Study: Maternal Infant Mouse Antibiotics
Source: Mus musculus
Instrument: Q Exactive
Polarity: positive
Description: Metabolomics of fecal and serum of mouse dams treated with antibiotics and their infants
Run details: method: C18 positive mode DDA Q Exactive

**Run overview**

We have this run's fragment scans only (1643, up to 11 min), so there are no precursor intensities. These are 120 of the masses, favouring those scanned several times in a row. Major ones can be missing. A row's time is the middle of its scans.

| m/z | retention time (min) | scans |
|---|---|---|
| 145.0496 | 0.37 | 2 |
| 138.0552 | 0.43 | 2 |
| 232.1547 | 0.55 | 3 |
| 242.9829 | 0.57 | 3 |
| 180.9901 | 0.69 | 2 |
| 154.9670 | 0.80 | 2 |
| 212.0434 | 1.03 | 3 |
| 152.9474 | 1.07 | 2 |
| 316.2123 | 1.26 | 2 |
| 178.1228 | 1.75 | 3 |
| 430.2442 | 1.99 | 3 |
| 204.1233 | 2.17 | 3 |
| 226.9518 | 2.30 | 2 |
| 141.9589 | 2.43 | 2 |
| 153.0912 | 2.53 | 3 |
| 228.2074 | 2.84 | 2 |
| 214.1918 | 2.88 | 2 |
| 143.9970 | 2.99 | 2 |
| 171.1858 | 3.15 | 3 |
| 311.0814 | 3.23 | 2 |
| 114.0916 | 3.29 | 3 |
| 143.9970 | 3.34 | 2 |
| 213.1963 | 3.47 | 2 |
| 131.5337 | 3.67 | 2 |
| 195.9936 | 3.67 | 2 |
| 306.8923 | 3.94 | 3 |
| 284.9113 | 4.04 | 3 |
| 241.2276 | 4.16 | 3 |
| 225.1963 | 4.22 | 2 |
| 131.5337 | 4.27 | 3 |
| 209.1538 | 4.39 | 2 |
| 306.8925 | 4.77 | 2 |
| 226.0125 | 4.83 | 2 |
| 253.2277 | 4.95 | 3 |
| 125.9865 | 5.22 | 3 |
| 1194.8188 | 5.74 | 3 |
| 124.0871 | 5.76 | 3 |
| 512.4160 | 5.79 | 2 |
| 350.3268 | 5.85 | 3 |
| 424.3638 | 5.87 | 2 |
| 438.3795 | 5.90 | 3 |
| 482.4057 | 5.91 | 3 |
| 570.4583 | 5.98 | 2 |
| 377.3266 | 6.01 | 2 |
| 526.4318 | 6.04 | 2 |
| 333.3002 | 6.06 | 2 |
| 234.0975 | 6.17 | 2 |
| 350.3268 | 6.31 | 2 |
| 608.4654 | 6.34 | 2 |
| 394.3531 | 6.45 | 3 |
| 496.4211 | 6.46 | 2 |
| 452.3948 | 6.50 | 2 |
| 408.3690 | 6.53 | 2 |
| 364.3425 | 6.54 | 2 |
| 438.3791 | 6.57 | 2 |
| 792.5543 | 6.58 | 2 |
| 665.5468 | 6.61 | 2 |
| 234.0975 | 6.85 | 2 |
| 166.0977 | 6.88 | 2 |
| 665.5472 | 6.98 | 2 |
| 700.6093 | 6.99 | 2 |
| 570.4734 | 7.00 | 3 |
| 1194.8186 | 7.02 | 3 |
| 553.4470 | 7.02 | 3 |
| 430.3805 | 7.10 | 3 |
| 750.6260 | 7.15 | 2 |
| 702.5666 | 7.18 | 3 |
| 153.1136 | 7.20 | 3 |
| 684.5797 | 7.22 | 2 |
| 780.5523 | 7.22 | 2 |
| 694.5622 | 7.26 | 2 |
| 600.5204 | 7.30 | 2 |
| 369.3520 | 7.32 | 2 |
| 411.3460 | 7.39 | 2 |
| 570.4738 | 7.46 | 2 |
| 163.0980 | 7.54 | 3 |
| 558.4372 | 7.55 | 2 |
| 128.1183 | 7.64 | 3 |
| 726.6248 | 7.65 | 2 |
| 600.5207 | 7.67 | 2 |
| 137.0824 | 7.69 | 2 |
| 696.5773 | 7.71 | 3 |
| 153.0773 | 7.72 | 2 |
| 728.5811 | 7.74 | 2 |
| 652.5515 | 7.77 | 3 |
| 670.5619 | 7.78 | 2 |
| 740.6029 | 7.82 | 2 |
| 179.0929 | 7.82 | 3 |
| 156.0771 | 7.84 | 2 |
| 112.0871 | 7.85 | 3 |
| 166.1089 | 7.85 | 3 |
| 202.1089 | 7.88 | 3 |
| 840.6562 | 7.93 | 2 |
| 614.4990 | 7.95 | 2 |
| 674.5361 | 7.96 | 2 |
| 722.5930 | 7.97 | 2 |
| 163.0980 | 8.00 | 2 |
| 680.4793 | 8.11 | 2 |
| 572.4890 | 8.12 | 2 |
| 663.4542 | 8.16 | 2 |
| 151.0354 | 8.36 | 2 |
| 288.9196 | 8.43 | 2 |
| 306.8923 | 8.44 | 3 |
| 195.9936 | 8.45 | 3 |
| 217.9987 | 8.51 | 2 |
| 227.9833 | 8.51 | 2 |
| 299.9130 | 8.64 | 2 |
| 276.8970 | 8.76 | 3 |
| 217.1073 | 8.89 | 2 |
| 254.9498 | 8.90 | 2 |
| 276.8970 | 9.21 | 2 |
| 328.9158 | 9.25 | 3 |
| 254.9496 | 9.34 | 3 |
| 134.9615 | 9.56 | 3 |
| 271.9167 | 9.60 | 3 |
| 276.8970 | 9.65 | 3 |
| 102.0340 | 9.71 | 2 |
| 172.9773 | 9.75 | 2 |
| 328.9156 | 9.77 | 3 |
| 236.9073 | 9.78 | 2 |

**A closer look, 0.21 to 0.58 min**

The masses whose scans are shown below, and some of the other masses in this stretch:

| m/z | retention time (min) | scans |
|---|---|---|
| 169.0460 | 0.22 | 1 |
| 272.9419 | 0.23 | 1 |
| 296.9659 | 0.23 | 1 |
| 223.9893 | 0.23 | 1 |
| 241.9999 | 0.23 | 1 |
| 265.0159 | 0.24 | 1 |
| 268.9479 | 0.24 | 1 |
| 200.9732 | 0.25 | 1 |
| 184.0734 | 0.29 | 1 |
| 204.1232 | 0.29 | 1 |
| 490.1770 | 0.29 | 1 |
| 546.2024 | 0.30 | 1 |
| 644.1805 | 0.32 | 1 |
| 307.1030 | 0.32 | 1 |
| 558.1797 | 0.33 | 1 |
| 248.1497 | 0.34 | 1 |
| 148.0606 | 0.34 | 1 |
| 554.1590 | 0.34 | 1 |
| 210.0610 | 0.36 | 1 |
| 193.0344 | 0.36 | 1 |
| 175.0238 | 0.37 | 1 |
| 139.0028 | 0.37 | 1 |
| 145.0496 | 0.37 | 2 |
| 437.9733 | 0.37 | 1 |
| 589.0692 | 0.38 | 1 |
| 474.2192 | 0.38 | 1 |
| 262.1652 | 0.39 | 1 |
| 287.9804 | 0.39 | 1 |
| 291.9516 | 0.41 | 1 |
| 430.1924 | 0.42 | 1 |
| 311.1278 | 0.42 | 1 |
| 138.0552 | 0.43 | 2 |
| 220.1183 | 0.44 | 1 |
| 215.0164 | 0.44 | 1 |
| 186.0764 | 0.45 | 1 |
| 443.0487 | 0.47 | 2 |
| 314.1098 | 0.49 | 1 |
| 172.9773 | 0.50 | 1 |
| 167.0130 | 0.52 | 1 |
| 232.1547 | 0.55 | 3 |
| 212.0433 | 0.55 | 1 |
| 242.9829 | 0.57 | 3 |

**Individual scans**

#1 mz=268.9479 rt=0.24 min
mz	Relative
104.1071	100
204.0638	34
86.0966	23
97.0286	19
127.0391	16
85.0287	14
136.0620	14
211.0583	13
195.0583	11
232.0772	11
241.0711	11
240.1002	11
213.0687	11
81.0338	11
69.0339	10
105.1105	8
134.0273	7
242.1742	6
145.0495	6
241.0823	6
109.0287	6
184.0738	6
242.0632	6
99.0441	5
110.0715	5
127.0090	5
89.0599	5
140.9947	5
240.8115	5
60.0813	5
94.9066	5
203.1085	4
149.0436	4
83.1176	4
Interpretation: Not annotated.

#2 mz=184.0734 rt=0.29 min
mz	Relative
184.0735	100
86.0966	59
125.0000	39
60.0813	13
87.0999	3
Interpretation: [M]+, C5H15NO4P, C[N+](C)(C)CCOP(=O)(O)O, Phosphocholine [level 2].
Assigned peaks: 184.0735 C5H15NO4P+ precursor | 125.0000 C2H6O4P+ (loss of C3H9N) | 86.0966 C5H12N+ (loss of H3PO4) | 60.0813 C3H10N+ protonated trimethylamine

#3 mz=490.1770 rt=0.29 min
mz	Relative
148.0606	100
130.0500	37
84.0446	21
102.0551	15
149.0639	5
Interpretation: Likely magnesium adduct ion: MgC17H30N4O11+. Estimated probability 0.56.

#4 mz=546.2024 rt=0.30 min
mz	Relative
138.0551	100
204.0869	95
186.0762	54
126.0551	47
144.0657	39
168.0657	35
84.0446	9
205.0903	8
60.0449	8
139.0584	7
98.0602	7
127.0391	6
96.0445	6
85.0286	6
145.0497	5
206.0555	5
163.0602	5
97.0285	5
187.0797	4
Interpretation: Tentatively beta-Galp-(1->4)-Glcp-(1->3)-GalpNAc, CC(=O)NC1C(O)OC(CO)C(O)C1OC1OC(CO)C(OC2OC(CO)C(O)C(O)C2O)C(O)C1O or a related isomer (C20H35NO16, [M+H]+). Estimated probability 0.51. Likely class: Organooxygen compounds.
Assigned peaks: 204.0869 C8H14NO5+ | 186.0762 C8H12NO4+ | 168.0657 C8H10NO3+ | 163.0602 C6H11O5+ | 145.0497 C6H9O4+ | 144.0657 C6H10NO3+ | 138.0551 C7H8NO2+ | 127.0391 C6H7O3+ | 126.0551 C6H8NO2+ | 98.0602 C5H8NO+ | 97.0285 C5H5O2+ | 96.0445 C5H6NO+ | 85.0286 C4H5O2+ | 84.0446 C4H6NO+ | 60.0449 C2H6NO+

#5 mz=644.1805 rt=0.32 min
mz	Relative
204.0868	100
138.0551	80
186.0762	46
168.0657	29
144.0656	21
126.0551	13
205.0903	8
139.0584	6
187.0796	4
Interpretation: Low-mass fragments fit 168.0657 C8H10NO3+, 144.0656 C6H10NO3+, 138.0551 C7H8NO2+, 126.0551 C6H8NO2+.

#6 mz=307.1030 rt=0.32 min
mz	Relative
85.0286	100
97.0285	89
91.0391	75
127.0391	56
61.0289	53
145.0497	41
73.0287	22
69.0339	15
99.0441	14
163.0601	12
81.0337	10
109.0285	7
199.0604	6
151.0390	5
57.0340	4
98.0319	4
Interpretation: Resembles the [M+H-H2O]+ spectrum of Melibiose (OCC1OC(OCC2OC(O)C(O)C(O)C2O)C(O)C(O)C1O, m/z 325.1129); the precursor differs by -H2O. 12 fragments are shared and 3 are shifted. That gives C12H19O9+. The scaffold is a hypothesis.
Assigned peaks: 163.0601 C6H11O5+ | 145.0497 C6H9O4+ | 127.0391 C6H7O3+ | 109.0285 C6H5O2+ | 99.0441 C5H7O2+ | 97.0285 C5H5O2+ | 91.0391 C3H7O3+ | 85.0286 C4H5O2+ | 81.0337 C5H5O+ | 73.0287 C3H5O2+ | 69.0339 C4H5O+ | 61.0289 C2H5O2+ | 57.0340 C3H5O+

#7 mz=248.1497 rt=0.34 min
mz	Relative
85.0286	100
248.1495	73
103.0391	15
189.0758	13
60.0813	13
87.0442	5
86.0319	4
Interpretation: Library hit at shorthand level: CAR 4:0;O | C11H21NO5 | [M+H]+. Class: acylcarnitine.
Assigned peaks: 248.1495 C11H22NO5+ precursor | 189.0758 C8H13O5+ (loss of C3H9N) | 103.0391 C4H7O3+ | 85.0286 C4H5O2+ | 60.0813 C3H10N+

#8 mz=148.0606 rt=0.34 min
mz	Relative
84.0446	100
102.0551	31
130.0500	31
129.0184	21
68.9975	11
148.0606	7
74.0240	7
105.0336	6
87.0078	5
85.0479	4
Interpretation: Level 2: glutamic acid | C5H9NO4 | [M+H]+ | NC(CCC(=O)O)C(=O)O. Class: Organic acids and derivatives / Carboxylic acids and derivatives.
Assigned peaks: 148.0606 C5H10NO4+ precursor | 130.0500 C5H8NO3+ (loss of H2O) | 102.0551 C4H8NO2+ (loss of CH2O2) | 84.0446 C4H6NO+ (loss of CH2O2 + H2O)

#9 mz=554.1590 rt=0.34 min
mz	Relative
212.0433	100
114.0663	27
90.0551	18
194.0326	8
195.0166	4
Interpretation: Low-mass fragments fit 114.0663 C4H8N3O+, 90.0551 C3H8NO2+.

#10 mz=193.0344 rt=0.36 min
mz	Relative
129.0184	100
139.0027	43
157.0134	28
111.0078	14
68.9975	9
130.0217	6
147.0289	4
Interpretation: [M+H]+ of Citric acid (C6H8O7); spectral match. O=C(O)CC(O)(CC(=O)O)C(=O)O.
Assigned peaks: 157.0134 C6H5O5+ (loss of 2 H2O) | 147.0289 C5H7O5+ (loss of CH2O2) | 129.0184 C5H5O4+ (loss of CH2O2 + H2O) | 111.0078 C5H3O3+ | 68.9975 C3HO2+

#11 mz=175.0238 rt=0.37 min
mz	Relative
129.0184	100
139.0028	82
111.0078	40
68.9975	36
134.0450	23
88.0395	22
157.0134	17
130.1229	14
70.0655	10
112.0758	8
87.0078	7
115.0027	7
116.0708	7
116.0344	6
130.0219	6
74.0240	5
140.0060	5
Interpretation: Precursor loses H2O to 157.0134, 2 H2O to 139.0028, CH2O2 to 129.0184, CH2O2 + H2O to 111.0078. Low-mass fragments fit 157.0134 C6H5O5+, 129.0184 C5H5O4+, 115.0027 C4H3O4+, 111.0078 C5H3O3+, 87.0078 C3H3O3+.

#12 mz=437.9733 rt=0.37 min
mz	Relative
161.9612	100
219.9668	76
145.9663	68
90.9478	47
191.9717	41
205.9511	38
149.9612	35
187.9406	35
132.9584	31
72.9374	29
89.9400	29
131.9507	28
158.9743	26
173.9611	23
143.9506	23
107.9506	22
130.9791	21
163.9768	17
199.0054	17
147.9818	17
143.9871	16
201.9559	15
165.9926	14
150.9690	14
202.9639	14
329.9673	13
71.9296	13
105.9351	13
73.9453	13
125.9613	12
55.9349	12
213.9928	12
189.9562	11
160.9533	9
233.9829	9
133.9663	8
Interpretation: Likely inorganic or metal-containing ion. Estimated probability 0.80.

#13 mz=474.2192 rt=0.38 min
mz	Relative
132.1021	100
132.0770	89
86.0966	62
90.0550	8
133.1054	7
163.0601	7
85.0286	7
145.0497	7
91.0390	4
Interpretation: Low-mass fragments fit 163.0601 C6H11O5+, 145.0497 C6H9O4+, 132.1021 C6H14NO2+, 90.0550 C3H8NO2+, 86.0966 C5H12N+, 85.0286 C4H5O2+. Commonly read as 86.0966 (leucine or isoleucine immonium), though other structures fit.

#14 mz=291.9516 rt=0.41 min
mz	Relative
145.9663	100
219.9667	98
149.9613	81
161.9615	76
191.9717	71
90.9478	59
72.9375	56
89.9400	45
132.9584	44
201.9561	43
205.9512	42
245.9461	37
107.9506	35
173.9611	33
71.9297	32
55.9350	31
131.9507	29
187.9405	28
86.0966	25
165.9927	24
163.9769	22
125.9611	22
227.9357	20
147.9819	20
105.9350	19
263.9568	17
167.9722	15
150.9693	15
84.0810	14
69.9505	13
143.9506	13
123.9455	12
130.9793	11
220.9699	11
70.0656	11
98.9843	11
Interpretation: Likely inorganic or metal-containing ion. Estimated probability 0.80.

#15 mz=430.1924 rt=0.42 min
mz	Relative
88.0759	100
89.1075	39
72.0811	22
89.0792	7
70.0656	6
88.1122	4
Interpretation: Ranked ion formulas (unconfirmed): C29H24N3O+, score 0.25. Low-mass fragments fit 89.1075 C4H13N2+, 88.0759 C4H10NO+, 72.0811 C4H10N+, 70.0656 C4H8N+.

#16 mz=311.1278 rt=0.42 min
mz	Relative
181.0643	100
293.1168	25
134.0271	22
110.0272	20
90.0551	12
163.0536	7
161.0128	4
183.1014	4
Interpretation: Ion C11H23N2O6S+, likely [M+H]+ of C11H22N2O6S; structure open. Estimated probability 0.97. Likely class: Carboxylic acids and derivatives.
Assigned peaks: 293.1168 C11H21N2O5S+ (loss of H2O) | 183.1014 C10H15O3+ | 181.0643 C5H13N2O3S+ | 163.0536 C5H11N2O2S+ | 134.0271 C4H8NO2S+ | 110.0272 C2H8NO2S+ | 90.0551 C3H8NO2+
Chance of each structure for C11H22N2O6S [M+H]+: CC(C)(CO)C(O)C(=O)NCCC(=O)NCCS(=O)O (in silico), p=0.20 | none of these, p=0.80

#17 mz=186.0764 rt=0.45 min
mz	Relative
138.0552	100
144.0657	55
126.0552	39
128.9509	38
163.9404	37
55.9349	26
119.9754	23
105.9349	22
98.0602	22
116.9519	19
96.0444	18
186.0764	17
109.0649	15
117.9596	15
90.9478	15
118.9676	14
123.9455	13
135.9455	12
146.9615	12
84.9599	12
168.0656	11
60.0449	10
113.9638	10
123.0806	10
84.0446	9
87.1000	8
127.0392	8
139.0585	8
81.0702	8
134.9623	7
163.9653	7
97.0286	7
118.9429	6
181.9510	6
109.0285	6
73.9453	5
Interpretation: The ion is C8H12NO4+. Estimated probability 0.99.
Assigned peaks: 186.0764 C8H12NO4+ precursor | 168.0656 C8H10NO3+ (loss of H2O) | 144.0657 C6H10NO3+ (loss of C2H2O) | 138.0552 C7H8NO2+ (loss of CH4O2) | 127.0392 C6H7O3+ (loss of C2H5NO) | 126.0552 C6H8NO2+ (loss of C2H4O2) | 109.0649 C7H9O+ (loss of CH3NO3) | 109.0285 C6H5O2+ (loss of C2H7NO2) | 98.0602 C5H8NO+ (loss of C3H4O3) | 97.0286 C5H5O2+ (loss of C3H7NO2) | 96.0444 C5H6NO+ (loss of C3H6O3) | 84.0446 C4H6NO+ | 81.0702 C6H9+ | 60.0449 C2H6NO+

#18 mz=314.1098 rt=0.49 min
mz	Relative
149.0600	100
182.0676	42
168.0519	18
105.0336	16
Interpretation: Precursor loses C5H8O4 to 182.0676, C6H10O4 to 168.0519.

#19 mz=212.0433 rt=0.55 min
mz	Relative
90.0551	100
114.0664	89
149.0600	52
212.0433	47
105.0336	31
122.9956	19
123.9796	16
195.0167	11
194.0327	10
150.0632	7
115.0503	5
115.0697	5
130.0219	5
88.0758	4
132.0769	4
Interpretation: Likely Phosphocreatine, CN(CC(=O)O)C(=N)NP(=O)(O)O (C4H10N3O5P, [M+H]+). Estimated probability 0.71. Likely class: Carboxylic acids and derivatives.
Assigned peaks: 212.0433 C4H11N3O5P+ precursor | 195.0167 C4H8N2O5P+ (loss of NH3) | 194.0327 C4H9N3O4P+ (loss of H2O) | 132.0769 C4H10N3O2+ from *NC(=N)N(C)CC(=O)O | 123.9796 CH3NO4P+ (loss of C3H8N2O) | 115.0503 C4H7N2O2+ from *C(=N)N(C)CC(=O)O | 114.0664 C4H8N3O+ (loss of H3PO4) | 90.0551 C3H8NO2+ | 88.0758 C4H10NO+
Chance of each structure for C4H10N3O5P [M+H]+: Phosphocreatine, CN(CC(=O)O)C(=N)NP(=O)(O)O, p=0.71 | none of these, p=0.29

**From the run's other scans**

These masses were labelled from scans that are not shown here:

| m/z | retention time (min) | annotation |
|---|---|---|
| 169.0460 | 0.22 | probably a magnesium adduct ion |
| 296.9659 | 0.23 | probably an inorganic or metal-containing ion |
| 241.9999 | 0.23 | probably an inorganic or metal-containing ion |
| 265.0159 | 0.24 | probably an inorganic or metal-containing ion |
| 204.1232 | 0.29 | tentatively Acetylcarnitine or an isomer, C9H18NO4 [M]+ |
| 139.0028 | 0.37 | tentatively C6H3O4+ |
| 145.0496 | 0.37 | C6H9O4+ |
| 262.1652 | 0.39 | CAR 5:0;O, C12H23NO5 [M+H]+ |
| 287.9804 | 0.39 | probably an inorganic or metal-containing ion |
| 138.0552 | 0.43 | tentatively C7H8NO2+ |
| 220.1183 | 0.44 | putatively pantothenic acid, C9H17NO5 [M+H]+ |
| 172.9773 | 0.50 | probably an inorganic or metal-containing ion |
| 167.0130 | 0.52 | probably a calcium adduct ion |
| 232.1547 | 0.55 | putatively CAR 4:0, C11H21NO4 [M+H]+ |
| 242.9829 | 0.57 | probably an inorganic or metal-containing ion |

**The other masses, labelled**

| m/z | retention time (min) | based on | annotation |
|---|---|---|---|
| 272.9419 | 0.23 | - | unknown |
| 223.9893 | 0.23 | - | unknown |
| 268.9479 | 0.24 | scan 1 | unknown |
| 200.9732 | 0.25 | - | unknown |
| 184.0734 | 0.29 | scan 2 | putatively Phosphocholine, C5H15NO4P [M]+ |
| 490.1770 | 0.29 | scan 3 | probably a magnesium adduct ion |
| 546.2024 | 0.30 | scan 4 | tentatively beta-Galp-(1->4)-Glcp-(1->3)-GalpNAc or an isomer, C20H35NO16 [M+H]+ |
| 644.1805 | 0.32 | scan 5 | unknown |
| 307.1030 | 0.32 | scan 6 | C12H19O9+ |
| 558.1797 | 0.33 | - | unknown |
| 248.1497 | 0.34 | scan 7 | putatively CAR 4:0;O, C11H21NO5 [M+H]+ |
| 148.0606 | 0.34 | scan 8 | putatively glutamic acid, C5H9NO4 [M+H]+ |
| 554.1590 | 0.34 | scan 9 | unknown |
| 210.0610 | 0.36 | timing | probably [M+NH4]+ of the molecule that gives 193.0344 (putatively Citric acid) |
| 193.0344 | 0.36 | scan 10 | putatively Citric acid, C6H8O7 [M+H]+ |
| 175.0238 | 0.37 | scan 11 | unknown |
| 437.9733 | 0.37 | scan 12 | probably an inorganic or metal-containing ion |
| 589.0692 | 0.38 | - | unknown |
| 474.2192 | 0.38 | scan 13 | unknown |
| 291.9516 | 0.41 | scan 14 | probably an inorganic or metal-containing ion |
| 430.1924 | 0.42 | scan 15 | unknown |
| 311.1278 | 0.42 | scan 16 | probably C11H22N2O6S [M+H]+ |
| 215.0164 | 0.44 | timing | probably [M+Na]+ of the molecule that gives 193.0344 (putatively Citric acid) |
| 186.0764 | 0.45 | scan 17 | C8H12NO4+ |
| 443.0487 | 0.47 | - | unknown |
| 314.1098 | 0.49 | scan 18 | unknown |
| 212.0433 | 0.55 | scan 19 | likely Phosphocreatine, C4H10N3O5P [M+H]+ |

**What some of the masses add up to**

- At 0.36 min, 3 masses probably come from one molecule, putatively Citric acid (C6H8O7): 193.0344 [M+H]+, 215.0164 [M+Na]+ and 210.0610 [M+NH4]+.